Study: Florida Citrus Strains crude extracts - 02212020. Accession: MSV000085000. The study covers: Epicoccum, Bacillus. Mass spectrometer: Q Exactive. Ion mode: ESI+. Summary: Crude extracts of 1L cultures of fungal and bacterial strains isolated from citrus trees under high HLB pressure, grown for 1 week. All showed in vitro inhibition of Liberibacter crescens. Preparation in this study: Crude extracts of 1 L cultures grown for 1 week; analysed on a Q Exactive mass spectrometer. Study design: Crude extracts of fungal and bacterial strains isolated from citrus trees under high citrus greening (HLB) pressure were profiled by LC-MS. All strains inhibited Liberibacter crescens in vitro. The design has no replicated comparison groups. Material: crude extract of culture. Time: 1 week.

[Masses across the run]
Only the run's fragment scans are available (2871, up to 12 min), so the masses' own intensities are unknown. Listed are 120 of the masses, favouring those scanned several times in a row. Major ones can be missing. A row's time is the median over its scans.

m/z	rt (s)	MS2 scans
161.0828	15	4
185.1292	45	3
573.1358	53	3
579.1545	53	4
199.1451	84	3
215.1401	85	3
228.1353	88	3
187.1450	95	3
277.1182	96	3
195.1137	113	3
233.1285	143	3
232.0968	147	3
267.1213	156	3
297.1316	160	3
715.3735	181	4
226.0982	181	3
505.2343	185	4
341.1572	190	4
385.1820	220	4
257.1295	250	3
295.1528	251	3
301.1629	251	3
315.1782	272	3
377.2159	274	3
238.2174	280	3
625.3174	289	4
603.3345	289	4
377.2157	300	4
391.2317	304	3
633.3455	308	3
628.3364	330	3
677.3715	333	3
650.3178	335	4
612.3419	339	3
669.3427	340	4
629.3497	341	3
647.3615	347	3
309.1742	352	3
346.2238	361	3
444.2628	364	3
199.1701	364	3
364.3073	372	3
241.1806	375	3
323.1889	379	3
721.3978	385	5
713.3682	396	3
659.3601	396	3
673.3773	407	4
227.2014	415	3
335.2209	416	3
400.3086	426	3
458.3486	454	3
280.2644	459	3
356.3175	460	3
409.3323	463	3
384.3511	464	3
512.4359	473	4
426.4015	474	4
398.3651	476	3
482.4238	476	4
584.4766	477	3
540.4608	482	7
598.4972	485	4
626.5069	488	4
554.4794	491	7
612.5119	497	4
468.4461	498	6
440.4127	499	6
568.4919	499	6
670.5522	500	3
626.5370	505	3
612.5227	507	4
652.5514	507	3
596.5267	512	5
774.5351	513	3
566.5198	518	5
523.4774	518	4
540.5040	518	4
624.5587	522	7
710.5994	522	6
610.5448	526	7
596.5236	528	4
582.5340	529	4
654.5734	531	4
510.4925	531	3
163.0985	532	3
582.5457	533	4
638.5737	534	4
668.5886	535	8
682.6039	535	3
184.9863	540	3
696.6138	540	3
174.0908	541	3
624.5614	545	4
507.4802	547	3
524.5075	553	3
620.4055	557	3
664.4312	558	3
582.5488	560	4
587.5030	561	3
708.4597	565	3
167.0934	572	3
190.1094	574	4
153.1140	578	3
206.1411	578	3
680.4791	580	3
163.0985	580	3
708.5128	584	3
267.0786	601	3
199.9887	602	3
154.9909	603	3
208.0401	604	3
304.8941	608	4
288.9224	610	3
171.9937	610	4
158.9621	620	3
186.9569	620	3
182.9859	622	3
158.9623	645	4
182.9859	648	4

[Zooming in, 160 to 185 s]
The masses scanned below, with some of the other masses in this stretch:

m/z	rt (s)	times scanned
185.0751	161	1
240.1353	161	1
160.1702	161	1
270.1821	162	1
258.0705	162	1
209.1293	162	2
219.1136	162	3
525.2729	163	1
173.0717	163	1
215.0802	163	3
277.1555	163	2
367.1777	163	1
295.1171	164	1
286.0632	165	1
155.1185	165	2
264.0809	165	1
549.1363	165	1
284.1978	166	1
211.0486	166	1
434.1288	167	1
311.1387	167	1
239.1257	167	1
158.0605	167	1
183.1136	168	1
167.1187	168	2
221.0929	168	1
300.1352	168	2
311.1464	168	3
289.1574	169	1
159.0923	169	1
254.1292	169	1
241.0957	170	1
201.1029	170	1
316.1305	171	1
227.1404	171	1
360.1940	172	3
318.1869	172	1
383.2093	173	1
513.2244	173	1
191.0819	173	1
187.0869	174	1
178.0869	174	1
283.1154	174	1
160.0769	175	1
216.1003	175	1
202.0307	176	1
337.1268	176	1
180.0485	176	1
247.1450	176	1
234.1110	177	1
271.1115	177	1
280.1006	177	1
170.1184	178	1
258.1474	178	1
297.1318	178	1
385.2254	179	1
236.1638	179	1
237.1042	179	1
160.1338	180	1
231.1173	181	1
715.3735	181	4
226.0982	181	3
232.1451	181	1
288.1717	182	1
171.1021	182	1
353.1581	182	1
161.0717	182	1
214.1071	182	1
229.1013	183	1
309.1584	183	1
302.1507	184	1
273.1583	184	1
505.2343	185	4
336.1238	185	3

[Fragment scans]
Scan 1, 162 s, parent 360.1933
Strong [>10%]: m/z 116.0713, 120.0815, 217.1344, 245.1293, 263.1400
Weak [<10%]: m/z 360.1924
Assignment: [M+H]+ of C19H25N3O4; probably Pro-Phe-Pro, O=C(NC(Cc1ccccc1)C(=O)N1CCCC1C(=O)O)C1CCCN1 or a near isomer.
Peak formulas, by exact mass: 116.0713: C5H10NO2+ | 120.0815: C8H10N+ | 217.1344: C13H17N2O+ | 245.1293: C14H17N2O2+ | 263.1400: C14H19N2O3+ | 360.1924: C19H26N3O4+ (precursor)

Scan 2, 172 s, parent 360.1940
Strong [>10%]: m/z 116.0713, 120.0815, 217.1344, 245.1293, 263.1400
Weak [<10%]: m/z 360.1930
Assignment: [M+H]+ of C19H25N3O4; probably Pro-Phe-Pro, O=C(NC(Cc1ccccc1)C(=O)N1CCCC1C(=O)O)C1CCCN1 or a near isomer.
Peak formulas, by exact mass: 116.0713: C5H10NO2+ | 120.0815: C8H10N+ | 217.1344: C13H17N2O+ | 245.1293: C14H17N2O2+ | 263.1400: C14H19N2O3+ | 360.1930: C19H26N3O4+ (precursor)

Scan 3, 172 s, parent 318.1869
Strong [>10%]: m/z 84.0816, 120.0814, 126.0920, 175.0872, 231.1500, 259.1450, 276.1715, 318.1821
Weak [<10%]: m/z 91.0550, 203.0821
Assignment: Low-mass fragments fit 126.0920 C7H12NO+, 120.0814 C8H10N+, 91.0550 C7H7+, 84.0816 C5H10N+. Often a marker: 84.0816 (lysine or pipecolate immonium); isomers are possible.

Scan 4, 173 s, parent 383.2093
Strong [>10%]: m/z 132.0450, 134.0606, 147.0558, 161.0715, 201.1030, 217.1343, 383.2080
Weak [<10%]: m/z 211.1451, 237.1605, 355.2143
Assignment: Tentative formulas, best first: C21H27N4O3+, score 0.60. Top candidate: [M+H]+ of C21H26N4O3. Under C21H27N4O3+: assigned product ions: 355.2143 C20H27N4O2+, 237.1605 C13H21N2O2+, 217.1343 C13H17N2O+, 211.1451 C11H19N2O2+, 201.1030 C12H13N2O+, 161.0715 C9H9N2O+, 147.0558 C8H7N2O+, 134.0606 C8H8NO+, 132.0450 C8H6NO+.

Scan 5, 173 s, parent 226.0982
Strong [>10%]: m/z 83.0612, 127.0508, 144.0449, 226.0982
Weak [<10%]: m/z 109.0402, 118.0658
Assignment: Likely formula C13H11N3O ([M+H]+, ion C13H12N3O+). Likely class: Indoles and derivatives.
Peak formulas, by exact mass: 83.0612: C4H7N2+ | 118.0658: C8H8N+ | 144.0449: C9H6NO+ | 226.0982: C13H12N3O+ (precursor)
Structure candidates for C13H11N3O [M+H]+, most likely first: 0.15 1H-indol-3-yl-(1-methylimidazol-2-yl)methanone, Cn1ccnc1C(=O)c1c[nH]c2ccccc12 | 0.03 Cc1c[nH]c(C(=O)c2c[nH]c3ccccc23)n1 (in silico) | 0.82 not listed

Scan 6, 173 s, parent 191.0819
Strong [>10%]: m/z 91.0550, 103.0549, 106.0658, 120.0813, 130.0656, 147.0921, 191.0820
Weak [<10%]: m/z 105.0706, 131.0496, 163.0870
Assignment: Best ion formula, uncertain: C10H11N2O2+.
Peak formulas, by exact mass: 91.0550: C7H7+ | 103.0549: C8H7+ | 105.0706: C8H9+ | 106.0658: C7H8N+ | 120.0813: C8H10N+ | 130.0656: C9H8N+ | 131.0496: C9H7O+ | 147.0921: C9H11N2+ | 163.0870: C9H11N2O+ | 191.0820: C10H11N2O2+ (precursor)

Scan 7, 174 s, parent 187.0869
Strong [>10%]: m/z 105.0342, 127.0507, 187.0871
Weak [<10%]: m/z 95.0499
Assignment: Composition C11H11N2O+; not identified further.

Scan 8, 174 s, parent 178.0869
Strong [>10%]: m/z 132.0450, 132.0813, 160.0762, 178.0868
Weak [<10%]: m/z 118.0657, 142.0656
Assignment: Likely formula C10H11NO2 ([M+H]+, ion C10H12NO2+).
Peak formulas, by exact mass: 118.0657: C8H8N+ | 132.0450: C8H6NO+ | 132.0813: C9H10N+ | 160.0762: C10H10NO+ | 178.0868: C10H12NO2+ (precursor)
Structure candidates for C10H11NO2 [M+H]+, most likely first: 0.09 3-(2-hydroxyethyl)-1,3-dihydroindol-2-one, O=C1Nc2ccccc2C1CCO | 0.08 3-hydroxy-1,3,4,5-tetrahydro-1-benzazepin-2-one, O=C1Nc2ccccc2CCC1O | 0.04 3a-Hydroxyfuroindoline, OC12CCOC1Nc1ccccc12 | 0.03 CC1c2ccccc2NC(=O)C1O (in silico) | 0.76 not listed

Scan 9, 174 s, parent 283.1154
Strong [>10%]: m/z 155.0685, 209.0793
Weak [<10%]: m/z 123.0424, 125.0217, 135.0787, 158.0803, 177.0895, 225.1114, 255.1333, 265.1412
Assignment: Likely formula C12H20O6 ([M+Na]+, ion C12H20NaO6+).
Peak formulas, by exact mass: 125.0217: C4H6NaO3+ | 155.0685: C6H12NaO3+ | 209.0793: C9H14NaO4+
Structure candidates for C12H20O6 [M+Na]+, most likely first: 0.24 1,2,3-tripropanoylglycerol, CCC(=O)OCC(COC(=O)CC)OC(=O)CC | 0.76 not listed

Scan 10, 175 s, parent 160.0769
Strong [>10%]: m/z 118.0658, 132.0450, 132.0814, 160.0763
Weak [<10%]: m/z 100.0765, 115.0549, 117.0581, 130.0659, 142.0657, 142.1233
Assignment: Elutes with scan 8, and together they fit one molecule, C10H11NO2, as [M+H]+ there and [M+H-H2O]+ here. That would make the ion C10H10NO+.
Peak formulas, by exact mass: 115.0549: C9H7+ | 118.0658: C8H8N+ | 132.0450: C8H6NO+ | 132.0814: C9H10N+ | 142.0657: C10H8N+ | 160.0763: C10H10NO+ (precursor)

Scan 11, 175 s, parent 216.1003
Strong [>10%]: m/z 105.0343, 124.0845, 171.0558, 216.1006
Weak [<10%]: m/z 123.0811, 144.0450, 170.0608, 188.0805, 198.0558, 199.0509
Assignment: Likely formula C11H15NO2 ([M+Na]+, ion C11H15NNaO2+). This scan alone may not settle the call.
Peak formulas, by exact mass: 105.0343: C7H5O+ | 123.0811: C8H11O+ | 216.1006: C11H15NNaO2+ (precursor)
Structure candidates for C11H15NO2 [M+Na]+, most likely first: 0.28 Ethyl 2-(ethylamino)benzoate, CCNc1ccccc1C(=O)OCC | 0.72 not listed

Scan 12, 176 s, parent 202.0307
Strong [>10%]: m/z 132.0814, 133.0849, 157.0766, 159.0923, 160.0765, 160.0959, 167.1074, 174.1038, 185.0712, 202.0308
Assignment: Composition C9H9NNaOS+; not identified further. Another ion of the same compound would help confirm this. Much of the strong signal is not assigned to this ion.

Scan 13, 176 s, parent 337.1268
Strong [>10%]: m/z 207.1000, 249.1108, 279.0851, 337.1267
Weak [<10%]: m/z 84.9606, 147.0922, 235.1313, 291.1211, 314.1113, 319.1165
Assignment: Best ion formula, uncertain: C15H22NaO7+.
Peak formulas, by exact mass: 207.1000: C10H16NaO3+ | 235.1313: C12H20NaO3+ | 249.1108: C12H18NaO4+ | 279.0851: C12H16NaO6+ | 291.1211: C14H20NaO5+ | 319.1165: C15H20NaO6+ | 337.1267: C15H22NaO7+ (precursor)

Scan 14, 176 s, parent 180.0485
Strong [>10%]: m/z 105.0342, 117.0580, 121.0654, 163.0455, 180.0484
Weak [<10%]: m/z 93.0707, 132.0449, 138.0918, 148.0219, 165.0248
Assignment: Likely formula C9H9NOS ([M+H]+, ion C9H10NOS+).
Peak formulas, by exact mass: 105.0342: C7H5O+ | 117.0580: C8H7N+• | 121.0654: C8H9O+ | 132.0449: C8H6NO+ | 148.0219: C8H6NS+ | 163.0455: C9H9NS+• | 180.0484: C9H10NOS+ (precursor)
Structure candidates for C9H9NOS [M+H]+, most likely first: 0.21 3-methylsulfinyl-1H-indole, CS(=O)c1c[nH]c2ccccc12 | 0.79 not listed

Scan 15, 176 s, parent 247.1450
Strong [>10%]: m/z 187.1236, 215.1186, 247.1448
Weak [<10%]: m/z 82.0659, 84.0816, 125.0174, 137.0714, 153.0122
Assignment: Composition C14H19N2O2+; not identified further. Likely class: Benzene and substituted derivatives.
Peak formulas, by exact mass: 82.0659: C5H8N+ | 137.0714: C7H9N2O+ | 187.1236: C12H15N2+ | 215.1186: C13H15N2O+ | 247.1448: C14H19N2O2+ (precursor)

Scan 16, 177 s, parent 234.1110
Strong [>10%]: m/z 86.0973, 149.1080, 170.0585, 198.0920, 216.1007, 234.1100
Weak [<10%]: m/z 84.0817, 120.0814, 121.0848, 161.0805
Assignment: Best ion formula, uncertain: C11H17NNaO3+. Another ion of the same compound would help confirm this.

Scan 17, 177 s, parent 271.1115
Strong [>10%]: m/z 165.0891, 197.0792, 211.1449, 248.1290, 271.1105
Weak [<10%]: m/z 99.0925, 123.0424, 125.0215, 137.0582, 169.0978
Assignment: Low-mass fragments fit 169.0978 C8H13N2O2+, 99.0925 C5H11N2+.

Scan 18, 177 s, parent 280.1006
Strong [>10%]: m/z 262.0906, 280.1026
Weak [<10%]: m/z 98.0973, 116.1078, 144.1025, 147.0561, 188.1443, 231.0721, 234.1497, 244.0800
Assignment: Best ion formula, uncertain: C14H18NO3S+.
Peak formulas, by exact mass: 144.1025: C7H14NO2+ | 262.0906: C14H16NO2S+ | 280.1026: C14H18NO3S+ (precursor)

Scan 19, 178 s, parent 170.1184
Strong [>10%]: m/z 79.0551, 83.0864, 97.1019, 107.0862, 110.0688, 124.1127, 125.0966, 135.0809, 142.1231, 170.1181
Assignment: Composition C9H16NO2+; not identified further.
Peak formulas, by exact mass: 79.0551: C6H7+ | 83.0864: C6H11+ | 97.1019: C7H13+ | 107.0862: C8H11+ | 124.1127: C8H14N+ | 125.0966: C8H13O+ | 135.0809: C9H11O+ | 142.1231: C8H16NO+ | 170.1181: C9H16NO2+ (precursor)

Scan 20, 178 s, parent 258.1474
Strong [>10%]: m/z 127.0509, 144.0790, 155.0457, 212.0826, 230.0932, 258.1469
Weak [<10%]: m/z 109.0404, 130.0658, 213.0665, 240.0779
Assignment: Low-mass fragments fit 127.0509 C5H7N2O2+, 109.0404 C5H5N2O+.

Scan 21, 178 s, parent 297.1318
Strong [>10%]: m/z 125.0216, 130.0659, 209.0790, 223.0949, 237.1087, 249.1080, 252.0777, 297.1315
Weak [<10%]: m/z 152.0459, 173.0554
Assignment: Low-mass fragments fit 152.0459 C6H6N3O2+, 130.0659 C9H8N+. Often a marker: 130.0659 (indole methylene); isomers are possible.

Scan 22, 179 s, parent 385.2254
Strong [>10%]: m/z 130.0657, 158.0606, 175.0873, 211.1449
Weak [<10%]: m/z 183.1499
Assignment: Likely formula C21H28N4O3 ([M+H]+, ion C21H29N4O3+).
Peak formulas, by exact mass: 130.0657: C9H8N+ | 158.0606: C10H8NO+ | 175.0873: C10H11N2O+ | 211.1449: C11H19N2O2+

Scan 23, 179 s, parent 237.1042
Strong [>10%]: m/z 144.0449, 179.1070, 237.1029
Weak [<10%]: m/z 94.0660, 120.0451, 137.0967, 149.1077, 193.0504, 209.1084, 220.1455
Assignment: Losses from the precursor: CO to 209.1084. Low-mass fragments fit 149.1077 C9H13N2+, 137.0967 C9H13O+.

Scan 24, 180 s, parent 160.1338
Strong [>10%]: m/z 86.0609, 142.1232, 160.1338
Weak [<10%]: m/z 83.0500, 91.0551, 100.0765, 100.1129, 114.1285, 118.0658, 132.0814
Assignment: Composition C8H18NO2+; not identified further.
Peak formulas, by exact mass: 86.0609: C4H8NO+ | 100.1129: C6H14N+ | 114.1285: C7H16N+ | 142.1232: C8H16NO+ | 160.1338: C8H18NO2+ (precursor)

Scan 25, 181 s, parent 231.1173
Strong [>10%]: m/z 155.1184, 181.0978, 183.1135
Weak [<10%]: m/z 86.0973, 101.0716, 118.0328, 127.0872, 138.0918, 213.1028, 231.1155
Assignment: Composition C10H19N2O2S+; not identified further.
Peak formulas, by exact mass: 127.0872: C6H11N2O+ | 155.1184: C8H15N2O+ | 181.0978: C9H13N2O2+ | 183.1135: C9H15N2O2+ | 231.1155: C10H19N2O2S+ (precursor)

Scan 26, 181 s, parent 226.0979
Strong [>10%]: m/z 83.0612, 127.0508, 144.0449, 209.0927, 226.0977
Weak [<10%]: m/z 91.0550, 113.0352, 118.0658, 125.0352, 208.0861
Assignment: Likely formula C13H11N3O ([M+H]+, ion C13H12N3O+).
Peak formulas, by exact mass: 83.0612: C4H7N2+ | 91.0550: C7H7+ | 118.0658: C8H8N+ | 144.0449: C9H6NO+ | 226.0977: C13H12N3O+ (precursor)
Structure candidates for C13H11N3O [M+H]+, most likely first: 0.15 1H-indol-3-yl-(1-methylimidazol-2-yl)methanone, Cn1ccnc1C(=O)c1c[nH]c2ccccc12 | 0.03 Cc1c[nH]c(C(=O)c2c[nH]c3ccccc23)n1 (in silico) | 0.82 not listed

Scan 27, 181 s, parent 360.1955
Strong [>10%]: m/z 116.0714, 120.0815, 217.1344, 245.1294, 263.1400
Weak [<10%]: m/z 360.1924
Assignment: Tentative formulas, best first: C16H30N3O4S+, score 0.11. Low-mass fragments fit 120.0815 C8H10N+, 116.0714 C5H10NO2+. Often a marker: 120.0815 (phenylalanine immonium); isomers are possible.

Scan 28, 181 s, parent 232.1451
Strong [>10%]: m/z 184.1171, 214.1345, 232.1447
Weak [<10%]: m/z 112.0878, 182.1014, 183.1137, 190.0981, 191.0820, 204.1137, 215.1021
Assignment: Likely formula C13H17N3O ([M+H]+, ion C13H18N3O+).
Peak formulas, by exact mass: 112.0878: C5H10N3+ | 190.0981: C10H12N3O+ | 204.1137: C11H14N3O+ | 214.1345: C13H16N3+ | 232.1447: C13H18N3O+ (precursor)

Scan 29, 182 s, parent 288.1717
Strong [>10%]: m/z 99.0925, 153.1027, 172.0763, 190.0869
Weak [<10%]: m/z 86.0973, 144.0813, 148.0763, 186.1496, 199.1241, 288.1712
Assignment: Likely formula C16H21N3O2 ([M+H]+, ion C16H22N3O2+).
Peak formulas, by exact mass: 86.0973: C5H12N+ | 99.0925: C5H11N2+ | 144.0813: C10H10N+ | 153.1027: C8H13N2O+ | 172.0763: C11H10NO+ | 190.0869: C11H12NO2+ | 199.1241: C13H15N2+ | 288.1712: C16H22N3O2+ (precursor)

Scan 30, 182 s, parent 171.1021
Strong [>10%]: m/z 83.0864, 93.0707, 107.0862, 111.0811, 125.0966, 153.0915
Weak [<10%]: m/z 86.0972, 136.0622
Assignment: Composition C9H15O3+; not identified further. Likely class: Lactones. Possibly formed in the source.
Peak formulas, by exact mass: 83.0864: C6H11+ | 93.0707: C7H9+ | 107.0862: C8H11+ | 111.0811: C7H11O+ | 125.0966: C8H13O+ | 153.0915: C9H13O2+

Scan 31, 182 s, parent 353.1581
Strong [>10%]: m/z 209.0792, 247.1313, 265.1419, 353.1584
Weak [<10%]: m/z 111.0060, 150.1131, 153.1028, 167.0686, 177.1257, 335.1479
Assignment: Likely formula C16H26O7 ([M+Na]+, ion C16H26NaO7+).
Peak formulas, by exact mass: 111.0060: C3H4NaO3+ | 167.0686: C7H12NaO3+ | 177.1257: C10H18NaO+ | 209.0792: C9H14NaO4+ | 247.1313: C13H20NaO3+ | 265.1419: C13H22NaO4+ | 335.1479: C16H24NaO6+ | 353.1584: C16H26NaO7+ (precursor)

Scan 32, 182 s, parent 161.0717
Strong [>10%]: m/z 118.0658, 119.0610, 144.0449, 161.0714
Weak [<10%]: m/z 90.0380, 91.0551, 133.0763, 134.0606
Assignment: Likely formula C9H8N2O ([M+H]+, ion C9H9N2O+).
Peak formulas, by exact mass: 118.0658: C8H8N+ | 119.0610: C7H7N2+ | 133.0763: C8H9N2+ | 134.0606: C8H8NO+ | 144.0449: C9H6NO+ | 161.0714: C9H9N2O+ (precursor)
Structure candidates for C9H8N2O [M+H]+, most likely first: 0.19 1H-indole-3-carboxamide, NC(=O)c1c[nH]c2ccccc12 | 0.81 not listed

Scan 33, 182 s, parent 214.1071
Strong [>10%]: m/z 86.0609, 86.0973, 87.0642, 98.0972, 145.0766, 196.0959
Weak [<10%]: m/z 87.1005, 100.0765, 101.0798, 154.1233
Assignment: Losses from the precursor: H2O to 196.0959. Low-mass fragments fit 154.1233 C9H16NO+, 145.0766 C9H9N2+, 100.0765 C5H10NO+, 98.0972 C6H12N+, 86.0973 C5H12N+, 86.0609 C4H8NO+.

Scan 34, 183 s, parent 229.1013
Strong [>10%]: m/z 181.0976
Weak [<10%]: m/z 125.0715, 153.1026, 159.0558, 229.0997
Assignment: Likely formula C10H16N2O2S ([M+H]+, ion C10H17N2O2S+).
Peak formulas, by exact mass: 125.0715: C6H9N2O+ | 181.0976: C9H13N2O2+ | 229.0997: C10H17N2O2S+ (precursor)
Structure candidates for C10H16N2O2S [M+H]+, most likely first: 0.35 cyclo(methionylpropyl), CSCCC1NC(=O)C2CCCN2C1=O | 0.65 not listed

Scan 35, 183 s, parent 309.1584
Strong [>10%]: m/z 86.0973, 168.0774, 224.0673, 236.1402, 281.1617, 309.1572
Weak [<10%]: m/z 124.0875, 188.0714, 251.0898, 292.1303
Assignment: Low-mass fragments fit 124.0875 C6H10N3+, 86.0973 C5H12N+. Often a marker: 86.0973 (leucine or isoleucine immonium); isomers are possible.

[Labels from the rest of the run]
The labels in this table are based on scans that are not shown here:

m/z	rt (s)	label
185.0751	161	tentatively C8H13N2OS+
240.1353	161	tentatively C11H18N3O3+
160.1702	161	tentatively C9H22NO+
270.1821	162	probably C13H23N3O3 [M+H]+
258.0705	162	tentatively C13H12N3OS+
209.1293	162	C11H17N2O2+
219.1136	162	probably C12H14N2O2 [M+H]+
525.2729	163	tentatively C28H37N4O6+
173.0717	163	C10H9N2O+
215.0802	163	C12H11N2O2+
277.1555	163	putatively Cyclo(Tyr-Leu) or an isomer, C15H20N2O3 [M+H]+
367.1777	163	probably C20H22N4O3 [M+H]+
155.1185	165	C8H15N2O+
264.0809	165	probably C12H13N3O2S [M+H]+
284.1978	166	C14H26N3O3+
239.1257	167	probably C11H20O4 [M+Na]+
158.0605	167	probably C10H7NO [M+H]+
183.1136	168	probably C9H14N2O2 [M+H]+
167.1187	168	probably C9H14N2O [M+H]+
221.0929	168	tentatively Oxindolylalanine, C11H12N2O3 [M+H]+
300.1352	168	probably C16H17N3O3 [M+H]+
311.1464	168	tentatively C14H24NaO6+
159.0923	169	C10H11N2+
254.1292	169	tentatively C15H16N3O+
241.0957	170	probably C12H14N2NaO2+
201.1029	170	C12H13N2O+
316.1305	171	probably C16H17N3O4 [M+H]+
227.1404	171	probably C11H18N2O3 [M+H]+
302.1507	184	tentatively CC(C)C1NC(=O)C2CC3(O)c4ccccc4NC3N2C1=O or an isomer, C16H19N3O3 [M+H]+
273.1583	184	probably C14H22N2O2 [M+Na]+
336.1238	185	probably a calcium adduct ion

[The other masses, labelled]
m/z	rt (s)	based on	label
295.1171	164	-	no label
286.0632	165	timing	probably [M+Na]+ of the molecule that gives 264.0809 (C12H13N3O2S)
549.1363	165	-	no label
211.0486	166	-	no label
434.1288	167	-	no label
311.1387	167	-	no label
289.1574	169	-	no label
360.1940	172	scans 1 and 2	likely Pro-Phe-Pro or an isomer, C19H25N3O4 [M+H]+
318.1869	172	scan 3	no label
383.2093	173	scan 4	no label
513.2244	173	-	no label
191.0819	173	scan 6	tentatively C10H11N2O2+
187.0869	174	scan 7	probably C11H11N2O+
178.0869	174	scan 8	probably C10H11NO2 [M+H]+
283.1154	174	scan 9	probably C12H20O6 [M+Na]+
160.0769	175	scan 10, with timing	probably [M+H-H2O]+ of the molecule that gives 178.0869 (C10H11NO2)
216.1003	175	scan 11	probably C11H15NO2 [M+Na]+
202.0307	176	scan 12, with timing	probably [M+Na]+ of the molecule that gives 180.0485 (C9H9NOS)
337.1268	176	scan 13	tentatively C15H22NaO7+
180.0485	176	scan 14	probably C9H9NOS [M+H]+
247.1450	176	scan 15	C14H19N2O2+
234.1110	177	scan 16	tentatively C11H17NNaO3+
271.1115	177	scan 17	no label
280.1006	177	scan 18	tentatively C14H18NO3S+
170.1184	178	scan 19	C9H16NO2+
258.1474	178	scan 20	no label
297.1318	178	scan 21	no label
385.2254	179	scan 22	probably C21H28N4O3 [M+H]+
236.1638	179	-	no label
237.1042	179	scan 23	no label
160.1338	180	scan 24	C8H18NO2+
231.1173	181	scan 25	C10H19N2O2S+
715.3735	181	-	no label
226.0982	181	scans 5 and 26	probably C13H11N3O [M+H]+
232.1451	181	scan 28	probably C13H17N3O [M+H]+
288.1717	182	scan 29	probably C16H21N3O2 [M+H]+
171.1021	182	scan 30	C9H15O3+
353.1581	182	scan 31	probably C16H26O7 [M+Na]+
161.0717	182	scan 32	probably C9H8N2O [M+H]+
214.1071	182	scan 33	no label
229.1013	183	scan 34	probably C10H16N2O2S [M+H]+
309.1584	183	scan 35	no label
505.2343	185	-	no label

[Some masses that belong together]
- At 165 s, 2 masses probably come from one molecule, C12H13N3O2S: 264.0809 [M+H]+ and 286.0632 [M+Na]+.
- At 174 s, 2 masses probably come from one molecule, C10H11NO2: 178.0869 [M+H]+ and 160.0769 [M+H-H2O]+.
- At 176 s, 2 masses probably come from one molecule, C9H9NOS: 180.0485 [M+H]+ and 202.0307 [M+Na]+.